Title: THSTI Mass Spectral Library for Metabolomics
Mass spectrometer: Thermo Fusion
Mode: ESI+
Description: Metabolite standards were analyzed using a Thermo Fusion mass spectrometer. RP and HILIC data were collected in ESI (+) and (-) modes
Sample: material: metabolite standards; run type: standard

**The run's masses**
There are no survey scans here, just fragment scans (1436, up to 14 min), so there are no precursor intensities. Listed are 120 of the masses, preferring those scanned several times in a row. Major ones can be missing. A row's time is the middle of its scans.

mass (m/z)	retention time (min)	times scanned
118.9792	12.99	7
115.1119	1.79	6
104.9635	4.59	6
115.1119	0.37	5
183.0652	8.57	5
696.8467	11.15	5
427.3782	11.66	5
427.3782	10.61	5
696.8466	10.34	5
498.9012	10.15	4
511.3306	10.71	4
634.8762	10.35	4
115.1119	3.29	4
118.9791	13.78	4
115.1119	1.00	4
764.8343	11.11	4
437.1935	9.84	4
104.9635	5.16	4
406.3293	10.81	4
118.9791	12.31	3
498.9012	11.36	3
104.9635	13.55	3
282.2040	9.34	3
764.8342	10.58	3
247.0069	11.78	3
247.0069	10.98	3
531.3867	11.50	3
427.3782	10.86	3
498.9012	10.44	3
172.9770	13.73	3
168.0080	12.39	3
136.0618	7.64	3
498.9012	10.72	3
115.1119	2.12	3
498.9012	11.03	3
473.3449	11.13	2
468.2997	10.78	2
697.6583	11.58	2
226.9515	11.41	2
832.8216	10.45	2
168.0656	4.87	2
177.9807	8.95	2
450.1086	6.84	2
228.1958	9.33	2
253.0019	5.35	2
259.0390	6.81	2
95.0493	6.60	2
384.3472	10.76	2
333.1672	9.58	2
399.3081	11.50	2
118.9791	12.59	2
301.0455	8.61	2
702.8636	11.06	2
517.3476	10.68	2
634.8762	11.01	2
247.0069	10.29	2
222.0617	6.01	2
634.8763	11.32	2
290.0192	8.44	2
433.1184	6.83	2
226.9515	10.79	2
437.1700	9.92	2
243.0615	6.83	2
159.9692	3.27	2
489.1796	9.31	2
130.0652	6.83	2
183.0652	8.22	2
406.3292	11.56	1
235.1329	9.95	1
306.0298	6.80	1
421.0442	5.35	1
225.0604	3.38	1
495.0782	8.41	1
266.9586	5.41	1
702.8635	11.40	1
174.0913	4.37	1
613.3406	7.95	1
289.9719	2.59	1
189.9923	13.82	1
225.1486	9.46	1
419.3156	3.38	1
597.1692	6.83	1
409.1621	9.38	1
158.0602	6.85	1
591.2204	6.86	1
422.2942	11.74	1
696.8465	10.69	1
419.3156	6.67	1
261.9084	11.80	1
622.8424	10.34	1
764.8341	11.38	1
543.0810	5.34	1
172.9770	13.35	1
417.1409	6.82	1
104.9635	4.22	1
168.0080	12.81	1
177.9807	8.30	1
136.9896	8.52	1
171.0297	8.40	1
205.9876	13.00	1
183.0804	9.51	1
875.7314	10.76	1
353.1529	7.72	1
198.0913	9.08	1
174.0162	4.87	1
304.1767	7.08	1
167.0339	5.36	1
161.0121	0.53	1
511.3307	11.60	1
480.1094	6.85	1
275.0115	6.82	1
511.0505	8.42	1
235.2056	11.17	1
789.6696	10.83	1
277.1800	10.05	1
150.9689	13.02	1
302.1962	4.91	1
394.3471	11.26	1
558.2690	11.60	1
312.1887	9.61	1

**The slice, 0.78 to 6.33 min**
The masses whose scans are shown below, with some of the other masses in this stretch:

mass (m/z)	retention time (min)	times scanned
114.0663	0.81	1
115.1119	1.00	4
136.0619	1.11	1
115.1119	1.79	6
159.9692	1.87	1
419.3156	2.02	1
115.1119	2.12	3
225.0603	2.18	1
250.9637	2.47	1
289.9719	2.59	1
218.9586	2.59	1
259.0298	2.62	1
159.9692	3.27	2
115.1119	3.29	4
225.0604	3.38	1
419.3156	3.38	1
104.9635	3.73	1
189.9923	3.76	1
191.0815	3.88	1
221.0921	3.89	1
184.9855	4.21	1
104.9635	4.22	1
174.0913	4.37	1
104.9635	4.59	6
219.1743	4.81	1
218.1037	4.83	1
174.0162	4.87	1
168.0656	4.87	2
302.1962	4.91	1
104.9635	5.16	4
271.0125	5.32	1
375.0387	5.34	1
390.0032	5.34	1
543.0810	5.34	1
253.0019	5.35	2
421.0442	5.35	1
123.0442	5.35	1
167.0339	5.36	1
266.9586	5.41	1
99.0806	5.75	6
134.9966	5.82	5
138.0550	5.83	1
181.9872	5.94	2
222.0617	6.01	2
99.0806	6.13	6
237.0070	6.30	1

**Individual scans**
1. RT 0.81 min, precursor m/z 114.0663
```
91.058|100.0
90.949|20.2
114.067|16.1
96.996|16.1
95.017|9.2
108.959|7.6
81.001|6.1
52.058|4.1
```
The ion is C4H8N3O+. Another ion of the same compound would help confirm this. Some main peaks are unassigned, so the spectrum may be mixed.

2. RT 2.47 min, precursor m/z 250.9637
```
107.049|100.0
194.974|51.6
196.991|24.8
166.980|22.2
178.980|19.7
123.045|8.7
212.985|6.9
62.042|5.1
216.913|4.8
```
Formula: undetermined. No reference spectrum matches.

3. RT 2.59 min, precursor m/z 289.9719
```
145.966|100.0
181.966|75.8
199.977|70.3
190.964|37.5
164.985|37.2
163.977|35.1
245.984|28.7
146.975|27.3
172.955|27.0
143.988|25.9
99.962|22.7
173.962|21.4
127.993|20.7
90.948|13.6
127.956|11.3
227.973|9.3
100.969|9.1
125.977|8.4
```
Likely inorganic or metal-containing ion.

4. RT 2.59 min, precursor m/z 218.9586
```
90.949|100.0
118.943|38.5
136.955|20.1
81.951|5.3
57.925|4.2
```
Likely inorganic or metal-containing ion.

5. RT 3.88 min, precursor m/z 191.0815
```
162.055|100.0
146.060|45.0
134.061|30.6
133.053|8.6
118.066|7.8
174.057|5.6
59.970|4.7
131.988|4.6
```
C10H11N2O2+; most likely C10H10N2O2 as [M+H]+. No structure assigned.
Fragment ions:
- 118.066: C8H8N+ (C2H3NO2 lost)
- 134.061: C8H8NO+ (C2H3NO lost)
- 146.060: C9H8NO+ (CH3NO lost)
- 162.055: C9H8NO2+ (CH3N lost)

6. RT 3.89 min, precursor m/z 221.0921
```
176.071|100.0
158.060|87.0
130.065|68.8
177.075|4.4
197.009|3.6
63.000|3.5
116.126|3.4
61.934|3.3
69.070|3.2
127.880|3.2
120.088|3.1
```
Tentatively Oxindolylalanine, NC(CC1C(=O)Nc2ccccc21)C(=O)O (C11H12N2O3, [M+H]+).
Candidates for C11H12N2O3 [M+H]+, with the chance of each:
- Oxindolylalanine, NC(CC1C(=O)Nc2ccccc21)C(=O)O: 56%
- 2-amino-3-(5-hydroxy-1H-indol-4-yl)propanoic acid, NC(Cc1c(O)ccc2[nH]ccc12)C(=O)O: 4%
- 3-(4-oxo-2,3-dihydro-1H-quinazolin-2-yl)propanoic acid, O=C(O)CCC1NC(=O)c2ccccc2N1: 3%
- other: 37%
Fragment ions:
- 130.065: C9H8N+ (C2H5NO3 lost)
- 158.060: C10H8NO+ (CH5NO2 lost)
- 176.071: C10H10NO2+ (CH3NO lost)

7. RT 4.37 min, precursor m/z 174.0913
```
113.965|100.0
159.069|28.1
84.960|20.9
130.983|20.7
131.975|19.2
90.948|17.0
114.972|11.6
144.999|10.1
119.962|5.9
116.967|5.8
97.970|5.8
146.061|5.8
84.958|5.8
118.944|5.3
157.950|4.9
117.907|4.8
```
The ion is C11H12NO+. May be an in-source fragment. Some main peaks are unassigned, so the spectrum may be mixed.

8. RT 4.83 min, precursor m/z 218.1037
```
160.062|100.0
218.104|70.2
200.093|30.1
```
C10H12N5O+; most likely C10H11N5O as [M+H]+. No structure assigned.
Fragment ions:
- 160.062: C7H6N5+ (C3H6O lost)
- 200.093: C10H10N5+ (H2O lost)
- 218.104: C10H12N5O+ precursor

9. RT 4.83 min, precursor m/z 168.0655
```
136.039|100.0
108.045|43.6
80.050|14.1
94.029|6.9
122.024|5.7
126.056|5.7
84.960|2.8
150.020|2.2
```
The ion is C8H10NO3+.
Fragment ions:
- 80.050: C5H6N+ (C3H4O3 lost)
- 94.029: C5H4NO+ (C3H6O2 lost)
- 108.045: C6H6NO+ (C2H4O2 lost)
- 122.024: C6H4NO2+ (C2H6O lost)
- 126.056: C6H8NO2+ (C2H2O lost)
- 136.039: C7H6NO2+ (CH4O lost)

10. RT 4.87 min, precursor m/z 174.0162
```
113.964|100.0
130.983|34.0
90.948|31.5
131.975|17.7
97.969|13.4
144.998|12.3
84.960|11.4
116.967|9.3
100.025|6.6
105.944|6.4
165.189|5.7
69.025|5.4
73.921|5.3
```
Likely inorganic or metal-containing ion.

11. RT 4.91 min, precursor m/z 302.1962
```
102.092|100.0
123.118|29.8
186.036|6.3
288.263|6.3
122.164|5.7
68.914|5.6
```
The ion is C15H28NO5+.
Fragment ions:
- 102.092: C5H12NO+
- 123.118: C9H15+

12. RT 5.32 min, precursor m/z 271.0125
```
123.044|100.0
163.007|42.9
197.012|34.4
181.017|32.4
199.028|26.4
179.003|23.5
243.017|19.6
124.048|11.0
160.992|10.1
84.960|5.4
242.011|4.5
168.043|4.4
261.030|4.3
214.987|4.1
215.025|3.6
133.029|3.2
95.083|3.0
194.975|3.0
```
Mass differences fit CO to 243.017, C2H2O3 to 197.012. Fragments with one fitting formula: 123.044 C7H7O2+. Formula: undetermined. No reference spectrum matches.

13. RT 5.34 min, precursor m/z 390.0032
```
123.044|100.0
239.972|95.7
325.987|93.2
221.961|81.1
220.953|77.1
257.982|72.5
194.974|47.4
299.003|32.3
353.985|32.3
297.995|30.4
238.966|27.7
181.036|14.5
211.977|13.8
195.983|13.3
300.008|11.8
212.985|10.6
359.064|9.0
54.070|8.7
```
Likely inorganic or metal-containing ion.

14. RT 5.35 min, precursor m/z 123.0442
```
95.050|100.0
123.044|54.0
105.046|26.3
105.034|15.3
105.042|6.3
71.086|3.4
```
C7H7O2+; most likely C7H6O2 as [M+H]+. No structure assigned.
Candidates for C7H6O2 [M+H]+, with the chance of each:
- 2-Hydroxybenzaldehyde, O=Cc1ccccc1O: 14%
- 4-hydroxybenzaldehyde, O=Cc1ccc(O)cc1: 3%
- other: 83%
Fragment ions:
- 95.050: C6H7O+ (CO lost)
- 105.034: C7H5O+ (H2O lost)
- 123.044: C7H7O2+ precursor

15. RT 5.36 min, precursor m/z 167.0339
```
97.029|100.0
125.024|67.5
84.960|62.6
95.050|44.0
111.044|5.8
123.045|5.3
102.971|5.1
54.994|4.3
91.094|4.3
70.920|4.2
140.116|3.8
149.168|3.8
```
C8H7O4+; most likely C8H6O4 as [M+H]+. No structure assigned.
Candidates for C8H6O4 [M+H]+, with the chance of each:
- 4-(oxomethylidene)hept-1-ene-1,3,6-trione, CC(=O)CC(=C=O)C(=O)C=C=O: 23%
- 2-(1,3-dioxol-2-yl)furan-3-carbaldehyde, O=Cc1ccoc1C1OC=CO1: 13%
- 2-(1,4-dioxin-2-yl)-1,4-dioxine, C1=COC(C2=COC=CO2)=CO1: 9%
- other: 55%
Fragment ions:
- 95.050: C6H7O+ (C2O3 lost)
- 97.029: C5H5O2+ (C3H2O2 lost)
- 111.044: C6H7O2+ (C2O2 lost)
- 123.045: C7H7O2+ (CO2 lost)
- 125.024: C6H5O3+ (C2H2O lost)

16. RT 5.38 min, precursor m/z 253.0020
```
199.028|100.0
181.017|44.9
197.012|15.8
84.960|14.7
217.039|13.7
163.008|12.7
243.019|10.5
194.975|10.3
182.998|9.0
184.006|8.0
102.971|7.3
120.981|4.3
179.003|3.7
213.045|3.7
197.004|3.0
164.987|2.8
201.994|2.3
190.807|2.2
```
Likely calcium adduct ion: CaC9H9O6+.

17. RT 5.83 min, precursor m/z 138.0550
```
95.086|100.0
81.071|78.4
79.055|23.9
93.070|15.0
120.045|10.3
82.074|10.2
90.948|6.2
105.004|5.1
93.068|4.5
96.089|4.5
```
The ion is C7H8NO2+. Some main peaks are unassigned, so the spectrum may be mixed.

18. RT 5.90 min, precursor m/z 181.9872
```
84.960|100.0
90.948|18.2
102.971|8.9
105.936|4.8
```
Likely inorganic or metal-containing ion. A better scan would help confirm this.

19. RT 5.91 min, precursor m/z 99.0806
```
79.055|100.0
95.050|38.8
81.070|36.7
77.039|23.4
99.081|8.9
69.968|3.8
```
C6H11O+; most likely C6H10O as [M+H]+. No structure assigned.

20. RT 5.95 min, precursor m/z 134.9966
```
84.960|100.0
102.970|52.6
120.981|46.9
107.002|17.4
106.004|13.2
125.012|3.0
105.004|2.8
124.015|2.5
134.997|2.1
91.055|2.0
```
Likely inorganic or metal-containing ion.

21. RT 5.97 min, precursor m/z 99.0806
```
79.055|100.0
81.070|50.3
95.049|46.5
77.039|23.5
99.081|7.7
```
C6H11O+; most likely C6H10O as [M+H]+. No structure assigned.

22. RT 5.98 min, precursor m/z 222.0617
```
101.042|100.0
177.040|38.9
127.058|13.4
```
Tentative composition C8H16NO2S2+.
Fragment ions:
- 101.042: C5H9S+
- 127.058: C7H11S+ (CH5NO2S lost)
- 177.040: C7H13OS2+ (CH3NO lost)

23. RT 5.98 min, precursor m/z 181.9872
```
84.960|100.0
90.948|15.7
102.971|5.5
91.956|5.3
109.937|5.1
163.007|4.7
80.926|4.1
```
Likely inorganic or metal-containing ion. A better scan would help confirm this.

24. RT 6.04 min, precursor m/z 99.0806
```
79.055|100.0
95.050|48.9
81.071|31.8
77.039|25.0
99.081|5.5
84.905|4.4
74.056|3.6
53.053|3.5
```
C6H11O+; most likely C6H10O as [M+H]+. No structure assigned.

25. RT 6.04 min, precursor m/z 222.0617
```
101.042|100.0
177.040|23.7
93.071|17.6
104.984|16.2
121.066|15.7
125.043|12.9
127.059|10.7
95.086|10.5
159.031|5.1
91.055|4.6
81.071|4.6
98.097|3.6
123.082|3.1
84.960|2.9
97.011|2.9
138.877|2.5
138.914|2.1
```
The ion is C8H16NO2S2+.
Fragment ions:
- 81.071: C6H9+
- 91.055: C7H7+
- 93.071: C7H9+
- 95.086: C7H11+
- 101.042: C5H9S+
- 104.984: C3H5S2+
- 121.066: C8H9O+
- 125.043: C7H9S+
- 127.059: C7H11S+ (CH5NO2S lost)
- 159.031: C7H11S2+ (CH5NO2 lost)
- 177.040: C7H13OS2+ (CH3NO lost)

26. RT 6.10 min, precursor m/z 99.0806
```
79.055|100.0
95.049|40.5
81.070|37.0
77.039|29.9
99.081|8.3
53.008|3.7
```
C6H11O+; most likely C6H10O as [M+H]+. No structure assigned.

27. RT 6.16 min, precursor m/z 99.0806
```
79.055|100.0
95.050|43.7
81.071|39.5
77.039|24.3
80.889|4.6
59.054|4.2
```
C6H11O+; most likely C6H10O as [M+H]+. No structure assigned.

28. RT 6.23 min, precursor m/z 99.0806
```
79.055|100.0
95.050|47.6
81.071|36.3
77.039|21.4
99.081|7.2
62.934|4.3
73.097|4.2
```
C6H11O+; most likely C6H10O as [M+H]+. No structure assigned.

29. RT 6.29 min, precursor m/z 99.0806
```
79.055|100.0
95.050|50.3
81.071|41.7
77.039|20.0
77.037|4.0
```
C6H11O+; most likely C6H10O as [M+H]+. No structure assigned.

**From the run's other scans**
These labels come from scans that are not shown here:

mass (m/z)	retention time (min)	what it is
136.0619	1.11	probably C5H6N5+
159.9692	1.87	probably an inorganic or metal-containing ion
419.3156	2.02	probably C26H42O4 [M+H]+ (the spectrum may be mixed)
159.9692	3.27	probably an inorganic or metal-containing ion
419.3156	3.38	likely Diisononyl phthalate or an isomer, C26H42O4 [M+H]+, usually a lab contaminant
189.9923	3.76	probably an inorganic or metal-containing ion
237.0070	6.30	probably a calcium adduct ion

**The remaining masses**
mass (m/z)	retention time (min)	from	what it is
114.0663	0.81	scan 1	probably C4H8N3O+ (the spectrum may be mixed)
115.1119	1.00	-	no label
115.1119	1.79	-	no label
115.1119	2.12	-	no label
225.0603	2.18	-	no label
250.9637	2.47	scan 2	no label
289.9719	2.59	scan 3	probably an inorganic or metal-containing ion
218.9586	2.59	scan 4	probably an inorganic or metal-containing ion
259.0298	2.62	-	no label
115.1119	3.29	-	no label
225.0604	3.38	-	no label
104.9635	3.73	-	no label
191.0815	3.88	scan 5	probably C10H10N2O2 [M+H]+
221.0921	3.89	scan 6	tentatively Oxindolylalanine, C11H12N2O3 [M+H]+
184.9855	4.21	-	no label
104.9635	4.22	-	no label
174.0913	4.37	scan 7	probably C11H12NO+ (the spectrum may be mixed)
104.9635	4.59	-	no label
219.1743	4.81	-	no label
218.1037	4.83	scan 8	probably C10H11N5O [M+H]+
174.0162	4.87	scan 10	probably an inorganic or metal-containing ion
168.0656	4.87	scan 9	C8H10NO3+
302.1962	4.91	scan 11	C15H28NO5+
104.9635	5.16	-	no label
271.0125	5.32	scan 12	no label
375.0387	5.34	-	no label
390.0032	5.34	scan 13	probably an inorganic or metal-containing ion
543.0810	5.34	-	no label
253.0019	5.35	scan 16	probably a calcium adduct ion
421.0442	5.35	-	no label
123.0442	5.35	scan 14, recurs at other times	probably C7H6O2 [M+H]+ (perhaps background, or a peak's tail)
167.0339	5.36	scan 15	probably C8H6O4 [M+H]+
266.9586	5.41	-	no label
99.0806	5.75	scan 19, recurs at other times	probably C6H10O [M+H]+ (perhaps background, or a peak's tail)
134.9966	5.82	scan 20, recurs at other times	probably an inorganic or metal-containing ion (perhaps background, or a peak's tail)
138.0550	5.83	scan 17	probably C7H8NO2+ (the spectrum may be mixed)
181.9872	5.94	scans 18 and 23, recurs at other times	probably an inorganic or metal-containing ion (perhaps background, or a peak's tail)
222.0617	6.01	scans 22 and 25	tentatively C8H16NO2S2+
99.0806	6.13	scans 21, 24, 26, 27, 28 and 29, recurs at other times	probably C6H10O [M+H]+ (perhaps background, or a peak's tail)